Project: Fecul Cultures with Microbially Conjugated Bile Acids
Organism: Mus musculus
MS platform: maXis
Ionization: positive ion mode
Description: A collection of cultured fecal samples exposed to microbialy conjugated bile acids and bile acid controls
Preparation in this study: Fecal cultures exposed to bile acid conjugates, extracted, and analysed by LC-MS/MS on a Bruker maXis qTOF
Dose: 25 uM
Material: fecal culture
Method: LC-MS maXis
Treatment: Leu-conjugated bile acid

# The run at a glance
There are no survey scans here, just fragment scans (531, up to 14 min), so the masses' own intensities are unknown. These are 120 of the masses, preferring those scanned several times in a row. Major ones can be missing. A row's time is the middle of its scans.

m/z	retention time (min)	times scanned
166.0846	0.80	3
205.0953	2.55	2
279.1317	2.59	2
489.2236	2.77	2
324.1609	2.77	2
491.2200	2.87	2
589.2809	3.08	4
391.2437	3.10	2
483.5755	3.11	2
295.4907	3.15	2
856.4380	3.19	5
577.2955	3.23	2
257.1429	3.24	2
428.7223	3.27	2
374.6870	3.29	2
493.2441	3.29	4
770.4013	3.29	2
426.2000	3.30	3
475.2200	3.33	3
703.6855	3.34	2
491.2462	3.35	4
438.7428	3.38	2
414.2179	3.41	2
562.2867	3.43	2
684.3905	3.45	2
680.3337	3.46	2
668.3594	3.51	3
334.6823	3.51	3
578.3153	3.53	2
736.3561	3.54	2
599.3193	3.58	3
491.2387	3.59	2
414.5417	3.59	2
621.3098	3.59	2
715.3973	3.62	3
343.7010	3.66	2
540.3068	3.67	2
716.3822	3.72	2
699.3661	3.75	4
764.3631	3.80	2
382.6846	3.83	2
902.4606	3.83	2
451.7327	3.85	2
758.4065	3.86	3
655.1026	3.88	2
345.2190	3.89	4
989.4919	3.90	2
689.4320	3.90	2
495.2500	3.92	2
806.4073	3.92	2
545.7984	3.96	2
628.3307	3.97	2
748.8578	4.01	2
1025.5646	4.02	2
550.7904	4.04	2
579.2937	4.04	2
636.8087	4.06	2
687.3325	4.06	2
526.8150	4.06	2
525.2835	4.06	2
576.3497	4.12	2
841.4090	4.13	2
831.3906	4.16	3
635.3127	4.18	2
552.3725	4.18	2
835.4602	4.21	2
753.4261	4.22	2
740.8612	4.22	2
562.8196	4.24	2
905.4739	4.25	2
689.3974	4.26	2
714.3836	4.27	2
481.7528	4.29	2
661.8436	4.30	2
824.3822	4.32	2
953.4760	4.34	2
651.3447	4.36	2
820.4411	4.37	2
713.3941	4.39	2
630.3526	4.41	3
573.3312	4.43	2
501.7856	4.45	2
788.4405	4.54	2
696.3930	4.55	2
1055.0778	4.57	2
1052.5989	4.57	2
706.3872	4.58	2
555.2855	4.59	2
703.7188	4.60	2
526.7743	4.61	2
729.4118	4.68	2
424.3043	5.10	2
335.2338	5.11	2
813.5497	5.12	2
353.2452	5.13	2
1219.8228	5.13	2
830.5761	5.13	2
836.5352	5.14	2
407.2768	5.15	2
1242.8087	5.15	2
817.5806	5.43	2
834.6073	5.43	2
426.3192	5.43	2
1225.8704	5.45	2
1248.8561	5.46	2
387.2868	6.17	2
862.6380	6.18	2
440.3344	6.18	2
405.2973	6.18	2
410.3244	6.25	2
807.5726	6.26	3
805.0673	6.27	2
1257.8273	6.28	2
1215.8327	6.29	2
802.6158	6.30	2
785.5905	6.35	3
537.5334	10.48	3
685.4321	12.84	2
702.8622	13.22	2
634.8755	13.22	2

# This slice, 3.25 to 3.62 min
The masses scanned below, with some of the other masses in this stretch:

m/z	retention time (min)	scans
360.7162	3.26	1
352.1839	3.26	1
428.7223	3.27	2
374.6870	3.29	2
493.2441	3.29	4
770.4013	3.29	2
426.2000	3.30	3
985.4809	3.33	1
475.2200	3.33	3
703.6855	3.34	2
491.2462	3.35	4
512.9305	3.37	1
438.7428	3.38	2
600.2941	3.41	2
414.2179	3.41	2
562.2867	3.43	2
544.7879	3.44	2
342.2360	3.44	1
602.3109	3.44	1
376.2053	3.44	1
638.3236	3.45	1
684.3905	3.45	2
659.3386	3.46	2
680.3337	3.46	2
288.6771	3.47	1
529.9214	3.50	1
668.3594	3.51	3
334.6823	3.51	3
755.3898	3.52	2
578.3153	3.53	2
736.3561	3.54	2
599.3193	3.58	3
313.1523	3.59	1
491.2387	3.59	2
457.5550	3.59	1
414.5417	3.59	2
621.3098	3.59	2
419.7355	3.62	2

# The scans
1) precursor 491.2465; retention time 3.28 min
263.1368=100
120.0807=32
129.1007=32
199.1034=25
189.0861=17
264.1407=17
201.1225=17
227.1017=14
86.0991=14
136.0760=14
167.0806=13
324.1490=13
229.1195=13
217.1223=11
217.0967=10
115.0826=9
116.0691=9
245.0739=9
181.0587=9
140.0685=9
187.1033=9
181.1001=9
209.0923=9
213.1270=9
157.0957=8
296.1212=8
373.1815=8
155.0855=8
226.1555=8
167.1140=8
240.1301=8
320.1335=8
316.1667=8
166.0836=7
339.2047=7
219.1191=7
Ion C24H35N4O7+, likely [M+H]+ of C24H34N4O7; structure open. This scan alone may not settle the call.
Peak formulas, by exact mass: 373.1815 = C19H25N4O4+ | 339.2047 = C21H27N2O2+ | 324.1490 = C15H22N3O5+ | 316.1667 = C22H22NO+ | 296.1212 = C13H18N3O5+ | 263.1368 = C14H19N2O3+ | 245.0739 = C9H13N2O6+ | 240.1301 = C11H18N3O3+ | 229.1195 = C15H17O2+ | 227.1017 = C10H15N2O4+ | 217.1223 = C14H17O2+ | 217.0967 = C12H13N2O2+ | 213.1270 = C15H17O+ | 201.1225 = C9H17N2O3+ | 199.1034 = C4H15N4O5+ | 189.0861 = C7H13N2O4+ | 181.1001 = C14H13+ | 181.0587 = C8H9N2O3+ | 167.1140 = C4H15N4O3+ | 167.0806 = C8H11N2O2+ | 157.0957 = C7H13N2O2+ | 155.0855 = C12H11+ | 140.0685 = C7H10NO2+ | 136.0760 = C8H10NO+ | 129.1007 = C6H13N2O+ | 120.0807 = C8H10N+ | 116.0691 = C5H10NO2+
Candidates for C24H34N4O7 [M+H]+, with the chance of each: 16% CCC(C)C(NC(=O)C(N)CC(=O)O)C(=O)N1CCCC1C(=O)NC(Cc1ccccc1)C(=O)O | 6% CC(C)C(NC(=O)C(N)CCC(=O)O)C(=O)N1CCCC1C(=O)NC(Cc1ccccc1)C(=O)O (in silico) | 78% other

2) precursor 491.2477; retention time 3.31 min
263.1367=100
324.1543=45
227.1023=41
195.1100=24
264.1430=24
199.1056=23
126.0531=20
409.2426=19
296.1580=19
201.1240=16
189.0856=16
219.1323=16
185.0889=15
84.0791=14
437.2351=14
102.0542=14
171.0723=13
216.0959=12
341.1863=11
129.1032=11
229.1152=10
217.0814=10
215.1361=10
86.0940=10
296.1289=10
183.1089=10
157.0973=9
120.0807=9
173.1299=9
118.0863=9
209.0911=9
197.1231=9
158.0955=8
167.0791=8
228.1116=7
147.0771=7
Ion C24H35N4O7+, likely [M+H]+ of C24H34N4O7; structure open.
Peak formulas, by exact mass: 437.2351 = C21H33N4O6+ (loss of C3H2O) | 409.2426 = C20H33N4O5+ (loss of C4H2O2) | 296.1580 = C14H22N3O4+ | 263.1367 = C14H19N2O3+ | 229.1152 = C10H17N2O4+ | 228.1116 = C13H14N3O+ | 219.1323 = C9H19N2O4+ | 217.0814 = C8H13N2O5+ | 216.0959 = C8H14N3O4+ | 215.1361 = C10H19N2O3+ | 209.0911 = C10H13N2O3+ | 199.1056 = C9H15N2O3+ | 197.1231 = C5H17N4O4+ | 195.1100 = C10H15N2O2+ | 189.0856 = C7H13N2O4+ | 185.0889 = C8H13N2O3+ | 183.1089 = C4H15N4O4+ | 173.1299 = C13H17+ | 167.0791 = C8H11N2O2+ | 158.0955 = C11H12N+ | 157.0973 = C7H13N2O2+ | 126.0531 = C6H8NO2+ | 120.0807 = C8H10N+ | 118.0863 = C5H12NO2+ | 102.0542 = C4H8NO2+ | 86.0940 = C5H12N+ | 84.0791 = C5H10N+

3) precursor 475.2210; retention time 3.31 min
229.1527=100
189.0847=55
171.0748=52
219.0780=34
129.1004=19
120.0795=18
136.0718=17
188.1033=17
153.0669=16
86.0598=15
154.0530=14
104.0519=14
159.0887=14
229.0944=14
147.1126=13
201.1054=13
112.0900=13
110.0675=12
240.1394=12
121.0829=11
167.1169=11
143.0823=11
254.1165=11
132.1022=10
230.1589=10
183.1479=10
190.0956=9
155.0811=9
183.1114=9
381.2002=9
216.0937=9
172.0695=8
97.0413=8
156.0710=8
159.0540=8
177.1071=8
Ion C20H35N4O7S+, likely [M+H]+ of C20H34N4O7S; structure open. This scan alone may not settle the call.
Peak formulas, by exact mass: 229.1527 = C11H21N2O3+ | 216.0937 = C8H14N3O4+ | 201.1054 = C9H17N2OS+ | 190.0956 = C10H12N3O+ | 189.0847 = C7H13N2O4+ | 183.1479 = C10H19N2O+ | 183.1114 = C9H15N2O2+ | 172.0695 = C6H10N3O3+ | 171.0748 = C7H11N2O3+ | 167.1169 = C9H15N2O+ | 159.0887 = C10H11N2+ | 159.0540 = C9H7N2O+ | 155.0811 = C7H11N2O2+ | 154.0530 = C4H12NO3S+ | 147.1126 = C6H15N2O2+ | 132.1022 = C6H14NO2+ | 129.1004 = C6H13N2O+ | 120.0795 = C8H10N+ | 104.0519 = C4H10NS+ | 86.0598 = C4H8NO+
Candidates for C20H34N4O7S [M+H]+, with the chance of each: 8% CCC(C)C(NC(=O)C1CCCN1C(=O)C(CCSC)NC(=O)C(N)CC(=O)O)C(=O)O (in silico) | 3% CSCCC(NC(=O)C(N)CC(=O)O)C(=O)N1CCCC1C(=O)NC(CC(C)C)C(=O)O (in silico) | 89% other

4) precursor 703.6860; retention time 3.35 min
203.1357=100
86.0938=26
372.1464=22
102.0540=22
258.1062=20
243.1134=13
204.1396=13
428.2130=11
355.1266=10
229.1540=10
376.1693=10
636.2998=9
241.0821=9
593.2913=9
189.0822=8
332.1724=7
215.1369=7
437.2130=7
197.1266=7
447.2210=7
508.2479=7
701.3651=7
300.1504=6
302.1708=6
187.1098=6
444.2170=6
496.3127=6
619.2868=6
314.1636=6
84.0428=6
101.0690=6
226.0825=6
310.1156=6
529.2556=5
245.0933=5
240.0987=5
By mass alone: 102.0540 C4H8NO2+, 101.0690 C4H9N2O+.

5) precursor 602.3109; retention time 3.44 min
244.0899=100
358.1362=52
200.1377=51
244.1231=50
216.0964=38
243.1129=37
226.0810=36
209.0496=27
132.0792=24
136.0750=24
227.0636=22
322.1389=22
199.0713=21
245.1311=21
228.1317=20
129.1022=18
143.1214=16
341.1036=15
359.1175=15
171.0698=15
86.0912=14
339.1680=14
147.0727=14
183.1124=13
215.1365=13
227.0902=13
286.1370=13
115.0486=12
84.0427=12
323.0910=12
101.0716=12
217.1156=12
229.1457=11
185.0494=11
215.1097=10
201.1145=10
Best ion formula, uncertain: C25H44N7O10+. This scan alone may not settle the call.
Peak formulas, by exact mass: 359.1175 = C13H19N4O8+ | 358.1362 = C13H20N5O7+ | 244.1231 = C5H18N5O6+ | 228.1317 = C10H18N3O3+ | 215.1365 = C10H19N2O3+ | 209.0496 = C4H9N4O6+ | 200.1377 = C9H18N3O2+ | 183.1124 = C9H15N2O2+ | 136.0750 = C8H10NO+ | 132.0792 = C9H10N+ | 129.1022 = C6H13N2O+ | 115.0486 = C4H7N2O2+ | 101.0716 = C4H9N2O+ | 84.0427 = C4H6NO+

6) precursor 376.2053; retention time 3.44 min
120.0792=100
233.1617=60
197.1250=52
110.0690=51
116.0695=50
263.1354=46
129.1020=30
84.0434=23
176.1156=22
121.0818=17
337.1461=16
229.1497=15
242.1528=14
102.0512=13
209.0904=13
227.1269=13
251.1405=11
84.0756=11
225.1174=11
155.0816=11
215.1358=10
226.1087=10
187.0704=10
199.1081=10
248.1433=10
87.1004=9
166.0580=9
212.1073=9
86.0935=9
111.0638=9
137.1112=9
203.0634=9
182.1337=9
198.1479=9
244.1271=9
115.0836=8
By mass alone: 116.0695 C5H10NO2+, 111.0638 C4H7N4+.

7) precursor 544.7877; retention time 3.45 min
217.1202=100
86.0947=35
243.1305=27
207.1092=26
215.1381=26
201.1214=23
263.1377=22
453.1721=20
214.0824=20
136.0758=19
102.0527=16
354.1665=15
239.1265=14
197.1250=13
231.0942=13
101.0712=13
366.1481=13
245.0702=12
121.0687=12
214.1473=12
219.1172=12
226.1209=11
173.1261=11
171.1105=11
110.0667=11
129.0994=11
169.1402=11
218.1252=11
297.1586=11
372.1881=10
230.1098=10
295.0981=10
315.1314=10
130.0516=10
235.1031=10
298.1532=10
By mass alone: 102.0527 C4H8NO2+, 101.0712 C4H9N2O+, 86.0947 C5H12N+. Often a marker: 86.0947 (leucine or isoleucine immonium); isomers are possible.

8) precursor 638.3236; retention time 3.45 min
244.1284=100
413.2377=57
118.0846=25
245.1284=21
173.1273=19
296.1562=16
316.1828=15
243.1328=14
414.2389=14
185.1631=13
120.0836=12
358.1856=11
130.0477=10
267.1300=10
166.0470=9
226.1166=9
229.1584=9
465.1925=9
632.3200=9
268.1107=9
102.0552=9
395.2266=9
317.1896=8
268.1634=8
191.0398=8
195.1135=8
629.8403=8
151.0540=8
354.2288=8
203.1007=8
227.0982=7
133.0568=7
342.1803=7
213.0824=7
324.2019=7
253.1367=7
By mass alone: 118.0846 C5H12NO2+, 102.0552 C4H8NO2+.

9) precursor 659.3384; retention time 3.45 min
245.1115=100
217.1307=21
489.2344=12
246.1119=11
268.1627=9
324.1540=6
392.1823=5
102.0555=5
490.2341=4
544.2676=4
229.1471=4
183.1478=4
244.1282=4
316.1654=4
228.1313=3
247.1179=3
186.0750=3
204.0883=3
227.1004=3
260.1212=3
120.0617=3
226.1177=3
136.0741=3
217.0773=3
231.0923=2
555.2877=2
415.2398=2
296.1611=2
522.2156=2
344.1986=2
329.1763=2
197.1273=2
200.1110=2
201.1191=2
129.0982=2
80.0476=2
Likely CC(NC(=O)C(N)C(C)C)C(=O)N1CCCC1C(=O)NC(Cc1ccccc1)C(=O)N1CCCC1C(=O)NC(CCC(=O)O)C(=O)O or a close isomer (C32H46N6O9, [M+H]+). Likely class: Carboxylic acids and derivatives.
Peak formulas, by exact mass: 544.2676 = C27H38N5O7+ | 268.1627 = C13H22N3O3+ | 217.1307 = C13H17N2O+ | 102.0555 = C4H8NO2+

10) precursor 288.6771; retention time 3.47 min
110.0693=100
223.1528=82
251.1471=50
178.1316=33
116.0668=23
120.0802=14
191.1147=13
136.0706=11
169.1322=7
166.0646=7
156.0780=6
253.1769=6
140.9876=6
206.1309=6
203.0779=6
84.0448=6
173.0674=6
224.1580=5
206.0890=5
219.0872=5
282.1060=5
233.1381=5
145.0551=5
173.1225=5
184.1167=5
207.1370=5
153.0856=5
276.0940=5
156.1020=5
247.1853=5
By mass alone: 84.0448 C4H6NO+.

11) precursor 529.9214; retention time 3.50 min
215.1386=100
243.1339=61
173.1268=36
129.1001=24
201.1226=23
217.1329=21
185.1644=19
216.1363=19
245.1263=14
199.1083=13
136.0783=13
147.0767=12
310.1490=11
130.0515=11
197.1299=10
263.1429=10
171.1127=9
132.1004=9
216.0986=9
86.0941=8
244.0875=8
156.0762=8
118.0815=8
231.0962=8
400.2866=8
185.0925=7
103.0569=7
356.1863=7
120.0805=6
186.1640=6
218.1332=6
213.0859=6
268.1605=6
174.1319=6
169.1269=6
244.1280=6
By mass alone: 86.0941 C5H12N+.

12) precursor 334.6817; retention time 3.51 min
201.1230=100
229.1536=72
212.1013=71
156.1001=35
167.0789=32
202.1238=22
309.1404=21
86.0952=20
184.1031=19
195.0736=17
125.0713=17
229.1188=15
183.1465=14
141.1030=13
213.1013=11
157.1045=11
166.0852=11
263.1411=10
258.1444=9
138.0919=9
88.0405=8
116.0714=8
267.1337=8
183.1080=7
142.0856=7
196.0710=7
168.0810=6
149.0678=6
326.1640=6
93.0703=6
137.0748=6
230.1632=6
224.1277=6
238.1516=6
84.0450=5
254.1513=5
By mass alone: 125.0713 C6H9N2O+, 93.0703 C7H9+, 86.0952 C5H12N+, 84.0450 C4H6NO+. Often a marker: 86.0952 (leucine or isoleucine immonium); isomers are possible.

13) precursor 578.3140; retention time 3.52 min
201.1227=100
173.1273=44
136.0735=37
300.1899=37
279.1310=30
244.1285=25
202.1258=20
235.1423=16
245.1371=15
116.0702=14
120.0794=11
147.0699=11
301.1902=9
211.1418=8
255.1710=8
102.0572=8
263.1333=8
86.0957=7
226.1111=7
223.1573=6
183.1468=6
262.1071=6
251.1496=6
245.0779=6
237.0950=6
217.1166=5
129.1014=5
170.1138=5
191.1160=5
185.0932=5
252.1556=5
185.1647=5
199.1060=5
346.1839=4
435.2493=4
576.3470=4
Ion C28H44N5O8+, likely [M+H]+ of C28H43N5O8; structure open. This scan alone may not settle the call.
Peak formulas, by exact mass: 279.1310 = C14H19N2O4+ | 263.1333 = C9H19N4O5+ | 255.1710 = C18H23O+ | 235.1423 = C13H19N2O2+ | 226.1111 = C5H16N5O5+ | 217.1166 = C9H17N2O4+ | 211.1418 = C11H19N2O2+ | 201.1227 = C9H17N2O3+ | 199.1060 = C9H15N2O3+ | 191.1160 = C11H15N2O+ | 185.1647 = C10H21N2O+ | 183.1468 = C10H19N2O+ | 173.1273 = C8H17N2O2+ | 136.0735 = C8H10NO+ | 129.1014 = C6H13N2O+ | 120.0794 = C8H10N+ | 116.0702 = C5H10NO2+ | 86.0957 = C5H12N+

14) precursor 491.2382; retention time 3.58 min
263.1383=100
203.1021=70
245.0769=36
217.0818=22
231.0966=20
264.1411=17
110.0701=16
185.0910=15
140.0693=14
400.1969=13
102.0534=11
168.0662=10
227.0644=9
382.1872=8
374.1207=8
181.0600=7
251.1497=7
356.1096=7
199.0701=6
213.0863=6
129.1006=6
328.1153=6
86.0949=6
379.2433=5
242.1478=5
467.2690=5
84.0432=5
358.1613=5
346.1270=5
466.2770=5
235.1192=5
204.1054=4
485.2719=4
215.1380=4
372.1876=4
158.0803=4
By mass alone: 102.0534 C4H8NO2+, 86.0949 C5H12N+.

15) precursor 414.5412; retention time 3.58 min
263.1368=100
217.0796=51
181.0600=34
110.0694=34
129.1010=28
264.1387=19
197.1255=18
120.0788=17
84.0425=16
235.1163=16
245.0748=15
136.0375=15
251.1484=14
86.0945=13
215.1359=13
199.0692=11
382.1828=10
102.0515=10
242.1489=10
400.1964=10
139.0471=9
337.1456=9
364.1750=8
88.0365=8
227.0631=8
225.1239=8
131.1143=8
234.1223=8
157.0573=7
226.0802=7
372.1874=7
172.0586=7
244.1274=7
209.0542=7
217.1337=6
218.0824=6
By mass alone: 86.0945 C5H12N+.

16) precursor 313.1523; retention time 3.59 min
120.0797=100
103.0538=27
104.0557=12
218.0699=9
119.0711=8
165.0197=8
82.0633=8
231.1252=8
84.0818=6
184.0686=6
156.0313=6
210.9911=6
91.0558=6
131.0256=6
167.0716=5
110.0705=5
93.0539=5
Likely Phe-Phe, NC(Cc1ccccc1)C(=O)NC(Cc1ccccc1)C(=O)O or a close isomer (C18H20N2O3, [M+H]+).
Peak formulas, by exact mass: 120.0797 = C8H10N+ | 103.0538 = C8H7+ | 93.0539 = C3H9O3+ | 82.0633 = C5H8N+

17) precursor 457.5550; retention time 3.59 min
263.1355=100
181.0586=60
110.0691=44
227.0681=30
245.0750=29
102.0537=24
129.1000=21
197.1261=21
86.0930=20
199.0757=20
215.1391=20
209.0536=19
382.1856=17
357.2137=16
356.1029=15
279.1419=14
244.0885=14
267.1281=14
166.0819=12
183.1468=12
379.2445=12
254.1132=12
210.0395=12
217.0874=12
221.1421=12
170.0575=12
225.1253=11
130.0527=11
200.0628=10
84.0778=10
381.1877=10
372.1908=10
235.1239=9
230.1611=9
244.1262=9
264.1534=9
By mass alone: 102.0537 C4H8NO2+.

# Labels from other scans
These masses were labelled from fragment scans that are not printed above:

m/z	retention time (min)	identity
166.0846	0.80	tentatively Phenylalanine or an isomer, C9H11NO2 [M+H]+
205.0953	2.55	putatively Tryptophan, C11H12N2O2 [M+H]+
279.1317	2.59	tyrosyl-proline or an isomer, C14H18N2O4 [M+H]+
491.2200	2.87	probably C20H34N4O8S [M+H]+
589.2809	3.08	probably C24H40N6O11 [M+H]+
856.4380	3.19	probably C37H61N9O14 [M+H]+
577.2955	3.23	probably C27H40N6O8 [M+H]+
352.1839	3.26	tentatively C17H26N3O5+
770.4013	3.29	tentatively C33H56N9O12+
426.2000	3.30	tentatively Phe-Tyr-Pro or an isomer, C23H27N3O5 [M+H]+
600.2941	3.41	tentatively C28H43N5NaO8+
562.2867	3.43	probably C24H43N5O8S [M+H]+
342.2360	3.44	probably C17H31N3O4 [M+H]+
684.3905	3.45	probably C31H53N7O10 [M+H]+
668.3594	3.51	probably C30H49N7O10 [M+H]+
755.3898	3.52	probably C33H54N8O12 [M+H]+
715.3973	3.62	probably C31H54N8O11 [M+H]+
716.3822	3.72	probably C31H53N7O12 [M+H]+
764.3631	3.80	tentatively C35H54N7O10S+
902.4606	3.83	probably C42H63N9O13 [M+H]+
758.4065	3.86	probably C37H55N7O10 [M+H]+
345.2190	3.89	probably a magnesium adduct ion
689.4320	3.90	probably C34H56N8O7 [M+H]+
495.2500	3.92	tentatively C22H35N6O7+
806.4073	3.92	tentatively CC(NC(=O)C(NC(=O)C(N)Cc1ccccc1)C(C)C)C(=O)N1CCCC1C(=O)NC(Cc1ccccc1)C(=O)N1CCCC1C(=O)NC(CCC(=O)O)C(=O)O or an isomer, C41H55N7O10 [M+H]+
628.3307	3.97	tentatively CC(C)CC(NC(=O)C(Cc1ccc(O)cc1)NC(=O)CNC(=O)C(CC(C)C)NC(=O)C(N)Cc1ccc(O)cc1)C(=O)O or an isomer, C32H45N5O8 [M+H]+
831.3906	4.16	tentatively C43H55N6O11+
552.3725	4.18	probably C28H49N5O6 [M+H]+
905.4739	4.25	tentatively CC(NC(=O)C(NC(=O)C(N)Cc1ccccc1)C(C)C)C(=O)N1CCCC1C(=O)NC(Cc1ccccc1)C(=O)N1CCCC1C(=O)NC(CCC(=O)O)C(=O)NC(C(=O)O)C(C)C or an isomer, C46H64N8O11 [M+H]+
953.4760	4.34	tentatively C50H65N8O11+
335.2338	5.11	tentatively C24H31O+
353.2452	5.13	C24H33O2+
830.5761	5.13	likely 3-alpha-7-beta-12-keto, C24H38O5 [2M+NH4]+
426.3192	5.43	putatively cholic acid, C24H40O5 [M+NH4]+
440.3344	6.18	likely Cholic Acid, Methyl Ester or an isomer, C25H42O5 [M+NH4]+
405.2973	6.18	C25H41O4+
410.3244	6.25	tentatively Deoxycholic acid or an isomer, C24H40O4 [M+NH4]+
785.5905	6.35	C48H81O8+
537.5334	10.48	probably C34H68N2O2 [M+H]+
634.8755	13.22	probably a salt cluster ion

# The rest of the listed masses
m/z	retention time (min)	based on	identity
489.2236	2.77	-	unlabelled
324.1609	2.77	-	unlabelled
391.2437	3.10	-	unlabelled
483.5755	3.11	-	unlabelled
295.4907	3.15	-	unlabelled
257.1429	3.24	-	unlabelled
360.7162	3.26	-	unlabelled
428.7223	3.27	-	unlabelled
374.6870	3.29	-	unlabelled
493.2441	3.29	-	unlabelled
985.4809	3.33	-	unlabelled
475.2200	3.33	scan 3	probably C20H34N4O7S [M+H]+
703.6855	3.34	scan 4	unlabelled
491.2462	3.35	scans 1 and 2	probably C24H34N4O7 [M+H]+
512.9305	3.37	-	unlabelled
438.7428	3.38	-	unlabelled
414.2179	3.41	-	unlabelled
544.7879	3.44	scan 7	unlabelled
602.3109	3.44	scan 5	tentatively C25H44N7O10+
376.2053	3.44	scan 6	unlabelled
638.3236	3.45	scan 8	unlabelled
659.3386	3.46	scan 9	likely CC(NC(=O)C(N)C(C)C)C(=O)N1CCCC1C(=O)NC(Cc1ccccc1)C(=O)N1CCCC1C(=O)NC(CCC(=O)O)C(=O)O or an isomer, C32H46N6O9 [M+H]+
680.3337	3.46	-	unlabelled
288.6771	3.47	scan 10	unlabelled
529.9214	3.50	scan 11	unlabelled
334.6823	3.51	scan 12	unlabelled
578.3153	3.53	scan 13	probably C28H43N5O8 [M+H]+
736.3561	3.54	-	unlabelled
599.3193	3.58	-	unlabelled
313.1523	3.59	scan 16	likely Phe-Phe or an isomer, C18H20N2O3 [M+H]+
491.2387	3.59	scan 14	unlabelled
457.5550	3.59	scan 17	unlabelled
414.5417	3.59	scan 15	unlabelled
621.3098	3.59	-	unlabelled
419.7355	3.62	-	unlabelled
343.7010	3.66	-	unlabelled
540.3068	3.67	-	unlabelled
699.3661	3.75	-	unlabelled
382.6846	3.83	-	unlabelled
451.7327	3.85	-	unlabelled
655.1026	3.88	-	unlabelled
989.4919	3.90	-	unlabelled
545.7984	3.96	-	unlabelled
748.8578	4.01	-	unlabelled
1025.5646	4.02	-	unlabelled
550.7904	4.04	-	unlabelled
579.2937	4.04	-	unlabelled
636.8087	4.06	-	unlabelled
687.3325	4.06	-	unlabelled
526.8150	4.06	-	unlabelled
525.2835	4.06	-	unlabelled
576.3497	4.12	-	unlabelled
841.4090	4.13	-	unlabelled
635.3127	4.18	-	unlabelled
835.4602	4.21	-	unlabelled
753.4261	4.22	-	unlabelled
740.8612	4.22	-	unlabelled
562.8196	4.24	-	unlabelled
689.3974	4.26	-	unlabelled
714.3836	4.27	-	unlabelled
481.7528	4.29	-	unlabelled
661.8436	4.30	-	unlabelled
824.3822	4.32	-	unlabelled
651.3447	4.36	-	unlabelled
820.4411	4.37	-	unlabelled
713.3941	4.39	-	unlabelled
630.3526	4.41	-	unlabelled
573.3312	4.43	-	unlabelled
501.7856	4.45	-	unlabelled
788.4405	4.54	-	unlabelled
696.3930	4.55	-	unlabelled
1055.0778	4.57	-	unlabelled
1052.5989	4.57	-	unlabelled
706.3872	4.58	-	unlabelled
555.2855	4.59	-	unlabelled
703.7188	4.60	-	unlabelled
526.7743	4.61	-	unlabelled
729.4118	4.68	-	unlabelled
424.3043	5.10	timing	probably [M+NH4]+ of the molecule that gives 830.5761 (likely 3-alpha-7-beta-12-keto)
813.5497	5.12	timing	probably [2M+H]+ of the molecule that gives 830.5761 (likely 3-alpha-7-beta-12-keto)
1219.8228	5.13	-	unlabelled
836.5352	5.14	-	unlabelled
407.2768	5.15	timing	probably [M+H]+ of the molecule that gives 830.5761 (likely 3-alpha-7-beta-12-keto)
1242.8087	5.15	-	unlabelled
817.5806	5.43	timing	probably [2M+H]+ of the molecule that gives 426.3192 (putatively cholic acid)
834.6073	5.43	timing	probably [2M+NH4]+ of the molecule that gives 426.3192 (putatively cholic acid)
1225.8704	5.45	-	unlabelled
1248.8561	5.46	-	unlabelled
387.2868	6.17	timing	probably [M+H-2H2O]+ of the molecule that gives 440.3344 (likely Cholic Acid, Methyl Ester or an isomer)
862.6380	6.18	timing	probably [2M+NH4]+ of the molecule that gives 440.3344 (likely Cholic Acid, Methyl Ester or an isomer)
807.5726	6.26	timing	probably [2M+Na]+ of the molecule that gives 410.3244 (tentatively Deoxycholic acid or an isomer)
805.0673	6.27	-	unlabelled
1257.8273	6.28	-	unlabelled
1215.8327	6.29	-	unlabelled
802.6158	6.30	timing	probably [2M+NH4]+ of the molecule that gives 410.3244 (tentatively Deoxycholic acid or an isomer)
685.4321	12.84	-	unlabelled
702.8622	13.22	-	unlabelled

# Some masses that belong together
- At 5.13 min, 4 masses probably come from one molecule, likely 3-alpha-7-beta-12-keto (C24H38O5): 830.5761 [2M+NH4]+, 407.2768 [M+H]+, 424.3043 [M+NH4]+ and 813.5497 [2M+H]+.
- At 5.43 min, 3 masses probably come from one molecule, putatively cholic acid (C24H40O5): 426.3192 [M+NH4]+, 817.5806 [2M+H]+ and 834.6073 [2M+NH4]+.
- At 6.18 min, 3 masses probably come from one molecule, likely Cholic Acid, Methyl Ester or an isomer (C25H42O5): 440.3344 [M+NH4]+, 387.2868 [M+H-2H2O]+ and 862.6380 [2M+NH4]+.
- At 6.25 min, 3 masses probably come from one molecule, tentatively Deoxycholic acid or an isomer (C24H40O4): 410.3244 [M+NH4]+, 807.5726 [2M+Na]+ and 802.6158 [2M+NH4]+.